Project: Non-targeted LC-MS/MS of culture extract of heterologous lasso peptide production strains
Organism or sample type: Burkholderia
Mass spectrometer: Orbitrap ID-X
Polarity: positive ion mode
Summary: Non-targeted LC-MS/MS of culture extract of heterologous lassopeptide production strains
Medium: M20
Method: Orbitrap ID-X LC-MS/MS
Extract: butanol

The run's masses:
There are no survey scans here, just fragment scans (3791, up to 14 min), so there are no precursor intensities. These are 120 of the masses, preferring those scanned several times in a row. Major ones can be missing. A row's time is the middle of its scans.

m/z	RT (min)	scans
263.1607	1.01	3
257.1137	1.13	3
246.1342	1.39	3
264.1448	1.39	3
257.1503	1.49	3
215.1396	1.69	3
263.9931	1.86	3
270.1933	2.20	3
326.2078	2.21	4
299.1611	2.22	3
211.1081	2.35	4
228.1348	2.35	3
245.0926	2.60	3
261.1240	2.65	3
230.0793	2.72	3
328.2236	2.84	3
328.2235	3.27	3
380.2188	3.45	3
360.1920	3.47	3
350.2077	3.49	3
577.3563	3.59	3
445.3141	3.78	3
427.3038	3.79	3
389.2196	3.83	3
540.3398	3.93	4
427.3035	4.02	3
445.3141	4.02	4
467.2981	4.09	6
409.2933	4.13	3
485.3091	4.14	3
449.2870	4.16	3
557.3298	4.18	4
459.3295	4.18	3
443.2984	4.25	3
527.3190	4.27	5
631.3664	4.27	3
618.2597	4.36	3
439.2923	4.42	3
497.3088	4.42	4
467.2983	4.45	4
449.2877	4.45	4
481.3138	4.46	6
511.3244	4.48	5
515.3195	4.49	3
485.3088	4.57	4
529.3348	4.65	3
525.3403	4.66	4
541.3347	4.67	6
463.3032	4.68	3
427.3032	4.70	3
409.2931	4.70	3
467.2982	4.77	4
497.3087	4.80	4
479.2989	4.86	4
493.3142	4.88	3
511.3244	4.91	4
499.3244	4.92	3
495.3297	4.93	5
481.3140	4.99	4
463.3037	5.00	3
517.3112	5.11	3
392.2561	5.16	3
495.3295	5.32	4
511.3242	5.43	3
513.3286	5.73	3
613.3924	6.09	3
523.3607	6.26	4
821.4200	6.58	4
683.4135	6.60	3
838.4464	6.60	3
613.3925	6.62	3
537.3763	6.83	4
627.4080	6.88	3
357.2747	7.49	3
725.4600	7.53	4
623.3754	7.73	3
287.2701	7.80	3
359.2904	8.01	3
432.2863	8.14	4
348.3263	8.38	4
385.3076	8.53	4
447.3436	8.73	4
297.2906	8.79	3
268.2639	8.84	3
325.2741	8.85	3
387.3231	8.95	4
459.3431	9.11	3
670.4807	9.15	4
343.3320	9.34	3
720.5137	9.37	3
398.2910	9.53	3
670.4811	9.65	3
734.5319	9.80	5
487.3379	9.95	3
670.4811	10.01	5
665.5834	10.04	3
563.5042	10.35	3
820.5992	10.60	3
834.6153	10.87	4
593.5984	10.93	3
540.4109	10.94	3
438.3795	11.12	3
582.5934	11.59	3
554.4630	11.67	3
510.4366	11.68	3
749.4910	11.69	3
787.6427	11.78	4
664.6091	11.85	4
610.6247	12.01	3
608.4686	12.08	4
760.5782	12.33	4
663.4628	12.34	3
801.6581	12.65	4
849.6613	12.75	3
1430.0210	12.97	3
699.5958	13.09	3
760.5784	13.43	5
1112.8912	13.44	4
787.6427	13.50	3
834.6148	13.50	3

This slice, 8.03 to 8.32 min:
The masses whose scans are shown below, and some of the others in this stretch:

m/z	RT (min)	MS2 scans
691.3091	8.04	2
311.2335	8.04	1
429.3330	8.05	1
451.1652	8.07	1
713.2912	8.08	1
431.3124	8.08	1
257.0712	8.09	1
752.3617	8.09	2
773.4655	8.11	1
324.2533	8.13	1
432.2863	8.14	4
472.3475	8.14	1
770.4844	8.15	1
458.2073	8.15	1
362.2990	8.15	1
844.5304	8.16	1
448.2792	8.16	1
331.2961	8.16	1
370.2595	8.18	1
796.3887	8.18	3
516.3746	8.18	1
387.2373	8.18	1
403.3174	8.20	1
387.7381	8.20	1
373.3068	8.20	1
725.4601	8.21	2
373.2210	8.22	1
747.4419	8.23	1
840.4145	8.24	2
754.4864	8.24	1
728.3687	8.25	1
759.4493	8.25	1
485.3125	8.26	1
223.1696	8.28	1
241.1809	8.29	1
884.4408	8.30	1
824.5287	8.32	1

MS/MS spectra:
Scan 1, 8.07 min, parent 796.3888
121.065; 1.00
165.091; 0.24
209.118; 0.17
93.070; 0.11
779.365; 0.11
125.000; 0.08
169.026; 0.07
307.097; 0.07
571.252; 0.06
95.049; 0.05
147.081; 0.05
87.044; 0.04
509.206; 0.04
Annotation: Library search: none. No confident formula. Fragments with one fitting formula: 121.065 C8H9O+, 93.070 C7H9+.

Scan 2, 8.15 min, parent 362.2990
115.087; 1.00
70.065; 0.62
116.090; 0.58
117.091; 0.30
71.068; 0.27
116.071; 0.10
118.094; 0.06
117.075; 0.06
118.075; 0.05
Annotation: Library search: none. No confident formula. Fragments with one fitting formula: 117.091 C6H13O2+, 116.071 C5H10NO2+, 115.087 C5H11N2O+, 70.065 C4H8N+. Commonly read as 70.065 (proline immonium), though other structures fit.

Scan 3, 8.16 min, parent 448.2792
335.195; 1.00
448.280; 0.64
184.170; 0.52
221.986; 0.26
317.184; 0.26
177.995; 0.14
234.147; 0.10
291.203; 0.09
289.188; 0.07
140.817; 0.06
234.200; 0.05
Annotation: Ion C22H39N3NaO5+, likely [M+Na]+ of C22H39N3O5; structure open. Estimated probability 0.95.
Annotated peaks:
448.280 C22H39N3NaO5+ (precursor)
317.184 C16H26N2NaO3+
289.188 C15H26N2NaO2+
234.147 C12H21NNaO2+
184.170 C11H22NO+

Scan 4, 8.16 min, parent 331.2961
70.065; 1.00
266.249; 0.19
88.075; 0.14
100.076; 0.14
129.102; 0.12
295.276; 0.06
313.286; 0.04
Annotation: Ion C18H39N2O3+, likely [M+H]+ of C18H38N2O3; structure open. Estimated probability 0.99.
Annotated peaks:
313.286 C18H37N2O2+ (H2O lost)
129.102 C6H13N2O+
100.076 C5H10NO+
88.075 C4H10NO+
70.065 C4H8N+

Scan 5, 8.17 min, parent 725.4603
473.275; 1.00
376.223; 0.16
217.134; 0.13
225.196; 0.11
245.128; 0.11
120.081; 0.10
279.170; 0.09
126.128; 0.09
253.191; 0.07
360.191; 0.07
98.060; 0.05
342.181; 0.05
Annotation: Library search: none. No confident formula. Fragments with one fitting formula: 126.128 C8H16N+, 120.081 C8H10N+.

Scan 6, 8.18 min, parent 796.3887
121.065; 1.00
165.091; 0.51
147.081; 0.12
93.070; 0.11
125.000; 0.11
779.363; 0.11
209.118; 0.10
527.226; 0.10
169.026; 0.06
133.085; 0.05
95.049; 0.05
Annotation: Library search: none. No confident formula. Precursor loses NH3 to 779.363. Fragments with one fitting formula: 121.065 C8H9O+, 93.070 C7H9+.

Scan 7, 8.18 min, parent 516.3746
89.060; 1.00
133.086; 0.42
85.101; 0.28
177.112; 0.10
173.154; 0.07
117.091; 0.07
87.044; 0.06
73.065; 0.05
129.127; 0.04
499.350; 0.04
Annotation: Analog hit: Polidocanol | CCCCCCCCCCCCOCCOCCOCCOCCOCCOCCOCCOCCOCCO | [M+NH4]+ | delta -84.0939 | -C6H12. That gives C24H50O10 ([M+NH4]+). Probably C6H12 fewer (shorter chain); the site is not known. Treat the relationship as a lead only.
Annotated peaks:
499.350 C24H51O10+ (NH3 lost)
177.112 C8H17O4+
173.154 C10H21O2+
133.086 C6H13O3+
129.127 C8H17O+
117.091 C6H13O2+
89.060 C4H9O2+
87.044 C4H7O2+
85.101 C6H13+
73.065 C4H9O+

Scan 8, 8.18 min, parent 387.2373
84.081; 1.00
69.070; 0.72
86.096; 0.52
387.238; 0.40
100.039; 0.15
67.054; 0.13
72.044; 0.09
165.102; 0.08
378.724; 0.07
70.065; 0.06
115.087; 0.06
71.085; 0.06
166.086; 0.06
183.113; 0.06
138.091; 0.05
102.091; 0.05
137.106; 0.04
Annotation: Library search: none. No confident formula. Fragments with one fitting formula: 165.102 C9H13N2O+, 138.091 C8H12NO+, 115.087 C5H11N2O+, 100.039 C4H6NO2+, 86.096 C5H12N+, 84.081 C5H10N+, 72.044 C3H6NO+, 71.085 C5H11+, 70.065 C4H8N+, 69.070 C5H9+, 67.054 C5H7+. Commonly read as 86.096 (leucine or isoleucine immonium), 84.081 (lysine or pipecolate immonium), though other structures fit.

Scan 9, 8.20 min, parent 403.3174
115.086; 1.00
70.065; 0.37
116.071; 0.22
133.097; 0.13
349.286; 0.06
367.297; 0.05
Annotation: Ion C21H43N2O5+, likely [M+H]+ of C21H42N2O5; structure open. Estimated probability 0.97.
Chance of each structure for C21H42N2O5 [M+H]+:
CCCCCCCCCCCCCC(O)C(O)C(=O)NC(CCCN)C(=O)O (in silico), p=0.13
NCCCC(NC(=O)CC(O)CCCCCCCCCCCCCO)C(=O)O (in silico), p=0.07
other, p=0.80
Annotated peaks:
349.286 C21H37N2O2+ (3 H2O lost)
133.097 C5H13N2O2+
116.071 C5H10NO2+
115.086 C5H11N2O+
70.065 C4H8N+

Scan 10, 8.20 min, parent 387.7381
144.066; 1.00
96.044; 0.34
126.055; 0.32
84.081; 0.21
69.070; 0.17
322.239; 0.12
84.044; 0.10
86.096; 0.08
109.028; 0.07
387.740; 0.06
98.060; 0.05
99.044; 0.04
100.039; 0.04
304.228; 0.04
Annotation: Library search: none. No confident formula. Fragments with one fitting formula: 144.066 C6H10NO3+, 126.055 C6H8NO2+, 109.028 C6H5O2+, 96.044 C5H6NO+, 86.096 C5H12N+, 84.081 C5H10N+, 84.044 C4H6NO+, 69.070 C5H9+. Commonly read as 84.081 (lysine or pipecolate immonium), though other structures fit.

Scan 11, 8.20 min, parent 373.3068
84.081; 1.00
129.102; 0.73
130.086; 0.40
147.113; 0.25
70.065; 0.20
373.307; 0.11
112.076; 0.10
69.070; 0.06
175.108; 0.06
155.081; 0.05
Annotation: Ion C20H41N2O4+, likely [M+H]+ of C20H40N2O4; structure open. Estimated probability 0.98.
Chance of each structure for C20H40N2O4 [M+H]+:
3-hydroxytetradecanoyl lysine, CCCCCCCCCCCC(O)CC(=O)NC(CCCCN)C(=O)O (in silico), p=0.12
other, p=0.88
Annotated peaks:
373.307 C20H41N2O4+ (precursor)
175.108 C7H15N2O3+
155.081 C7H11N2O2+
147.113 C6H15N2O2+
130.086 C6H12NO2+
129.102 C6H13N2O+
112.076 C6H10NO+
84.081 C5H10N+
70.065 C4H8N+
69.070 C5H9+

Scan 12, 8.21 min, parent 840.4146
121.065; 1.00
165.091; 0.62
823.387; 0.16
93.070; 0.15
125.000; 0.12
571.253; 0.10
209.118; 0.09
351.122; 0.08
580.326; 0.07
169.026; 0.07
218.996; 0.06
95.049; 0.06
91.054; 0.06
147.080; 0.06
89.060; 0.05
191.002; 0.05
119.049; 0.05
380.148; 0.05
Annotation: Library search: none. No confident formula. Precursor loses NH3 to 823.387. Fragments with one fitting formula: 121.065 C8H9O+, 95.049 C6H7O+, 93.070 C7H9+, 91.054 C7H7+, 89.060 C4H9O2+.

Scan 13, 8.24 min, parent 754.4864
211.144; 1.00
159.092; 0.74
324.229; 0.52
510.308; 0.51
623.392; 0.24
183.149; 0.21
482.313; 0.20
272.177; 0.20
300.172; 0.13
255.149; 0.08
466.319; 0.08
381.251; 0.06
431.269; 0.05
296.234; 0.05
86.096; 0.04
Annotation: Ion C40H64N7O7+, likely [M+H]+ of C40H63N7O7; structure open. Estimated probability 0.98.
Annotated peaks:
510.308 C28H40N5O4+
466.319 C27H40N5O2+
431.269 C28H35N2O2+
324.229 C17H30N3O3+
296.234 C16H30N3O2+
272.177 C16H22N3O+
255.149 C16H19N2O+
211.144 C11H19N2O2+
183.149 C10H19N2O+
159.092 C10H11N2+
86.096 C5H12N+

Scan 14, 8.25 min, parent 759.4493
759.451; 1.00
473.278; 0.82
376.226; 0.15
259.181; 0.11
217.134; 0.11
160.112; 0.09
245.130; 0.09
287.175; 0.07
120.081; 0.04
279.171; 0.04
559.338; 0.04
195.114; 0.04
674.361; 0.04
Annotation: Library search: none. No confident formula. Fragments with one fitting formula: 160.112 C11H14N+, 120.081 C8H10N+.

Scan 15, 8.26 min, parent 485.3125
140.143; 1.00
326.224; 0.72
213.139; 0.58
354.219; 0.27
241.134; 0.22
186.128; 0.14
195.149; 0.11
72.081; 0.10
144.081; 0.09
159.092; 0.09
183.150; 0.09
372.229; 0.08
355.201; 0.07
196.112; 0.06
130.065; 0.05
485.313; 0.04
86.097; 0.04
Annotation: Tentative composition C27H41N4O4+. Estimated probability 0.81.
Annotated peaks:
485.313 C27H41N4O4+ (precursor)
372.229 C21H30N3O3+
355.201 C21H27N2O3+
354.219 C21H28N3O2+
326.224 C20H28N3O+
241.134 C15H17N2O+
213.139 C14H17N2+
196.112 C14H14N+
195.149 C11H19N2O+
186.128 C13H16N+
183.150 C10H19N2O+
159.092 C10H11N2+
144.081 C10H10N+
140.143 C9H18N+
130.065 C9H8N+
86.097 C5H12N+
72.081 C4H10N+

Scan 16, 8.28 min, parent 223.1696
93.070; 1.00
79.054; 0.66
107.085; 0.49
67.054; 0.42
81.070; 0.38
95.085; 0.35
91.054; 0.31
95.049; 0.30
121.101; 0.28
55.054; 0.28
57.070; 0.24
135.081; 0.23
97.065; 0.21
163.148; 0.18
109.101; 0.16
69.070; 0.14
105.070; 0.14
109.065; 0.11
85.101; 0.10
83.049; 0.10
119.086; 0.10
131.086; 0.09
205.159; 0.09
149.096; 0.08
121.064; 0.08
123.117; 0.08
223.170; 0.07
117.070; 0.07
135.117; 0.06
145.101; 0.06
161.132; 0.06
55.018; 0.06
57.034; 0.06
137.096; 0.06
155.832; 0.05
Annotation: The ion is C14H23O2+. Estimated probability 1.00.
Annotated peaks:
223.170 C14H23O2+ (precursor)
205.159 C14H21O+ (H2O lost)
163.148 C12H19+ (C2H4O2 lost)
161.132 C12H17+ (C2H6O2 lost)
149.096 C10H13O+ (C4H10O lost)
145.101 C11H13+
137.096 C9H13O+ (C5H10O lost)
135.117 C10H15+ (C4H8O2 lost)
135.081 C9H11O+ (C5H12O lost)
123.117 C9H15+
121.101 C9H13+
121.064 C8H9O+
119.086 C9H11+
117.070 C9H9+
109.101 C8H13+
109.065 C7H9O+
107.085 C8H11+
105.070 C8H9+
97.065 C6H9O+
95.085 C7H11+
95.049 C6H7O+
93.070 C7H9+
91.054 C7H7+
85.101 C6H13+
83.049 C5H7O+
81.070 C6H9+
79.054 C6H7+
69.070 C5H9+
67.054 C5H7+
57.070 C4H9+
57.034 C3H5O+
55.054 C4H7+
55.018 C3H3O+

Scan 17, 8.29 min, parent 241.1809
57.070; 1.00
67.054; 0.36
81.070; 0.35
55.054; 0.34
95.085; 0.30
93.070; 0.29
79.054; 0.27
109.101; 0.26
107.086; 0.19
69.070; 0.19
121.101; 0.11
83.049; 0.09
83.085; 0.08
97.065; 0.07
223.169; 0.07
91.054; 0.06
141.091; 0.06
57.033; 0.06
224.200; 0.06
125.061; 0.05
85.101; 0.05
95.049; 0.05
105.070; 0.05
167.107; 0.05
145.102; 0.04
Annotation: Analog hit: MG 12:0 | [M+H-H2O]+ | delta -16.0313 | -CH4. That gives C14H25O3+. The scaffold is a hypothesis.
Annotated peaks:
145.102 C11H13+
121.101 C9H13+
109.101 C8H13+
107.086 C8H11+
105.070 C8H9+
97.065 C6H9O+
95.085 C7H11+
93.070 C7H9+
91.054 C7H7+
85.101 C6H13+
83.085 C6H11+
83.049 C5H7O+
81.070 C6H9+
79.054 C6H7+
69.070 C5H9+
67.054 C5H7+
57.070 C4H9+
57.033 C3H5O+
55.054 C4H7+

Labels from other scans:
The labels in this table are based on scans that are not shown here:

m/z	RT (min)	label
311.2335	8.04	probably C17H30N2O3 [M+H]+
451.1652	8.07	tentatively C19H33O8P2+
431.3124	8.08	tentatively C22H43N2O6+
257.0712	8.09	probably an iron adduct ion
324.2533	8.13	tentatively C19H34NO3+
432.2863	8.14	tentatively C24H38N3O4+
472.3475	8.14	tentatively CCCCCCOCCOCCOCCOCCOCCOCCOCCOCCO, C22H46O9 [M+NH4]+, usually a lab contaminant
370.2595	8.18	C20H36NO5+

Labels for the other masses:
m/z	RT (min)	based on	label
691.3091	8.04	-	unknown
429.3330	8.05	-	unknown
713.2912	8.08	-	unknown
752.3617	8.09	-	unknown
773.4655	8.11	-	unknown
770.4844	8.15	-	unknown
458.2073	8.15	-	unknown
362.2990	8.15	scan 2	unknown
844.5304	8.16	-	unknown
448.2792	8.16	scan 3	probably C22H39N3O5 [M+Na]+
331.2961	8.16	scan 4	probably C18H38N2O3 [M+H]+
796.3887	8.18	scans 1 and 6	unknown
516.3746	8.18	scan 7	probably C24H50O10 [M+NH4]+
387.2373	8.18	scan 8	unknown
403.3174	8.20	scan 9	probably C21H42N2O5 [M+H]+
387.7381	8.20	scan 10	unknown
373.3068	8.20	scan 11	probably C20H40N2O4 [M+H]+
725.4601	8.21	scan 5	unknown
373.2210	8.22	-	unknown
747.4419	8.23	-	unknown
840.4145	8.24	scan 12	unknown
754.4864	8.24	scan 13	probably C40H63N7O7 [M+H]+
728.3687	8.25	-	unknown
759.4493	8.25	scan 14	unknown
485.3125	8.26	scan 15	tentatively C27H41N4O4+
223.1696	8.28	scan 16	C14H23O2+
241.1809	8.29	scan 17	C14H25O3+
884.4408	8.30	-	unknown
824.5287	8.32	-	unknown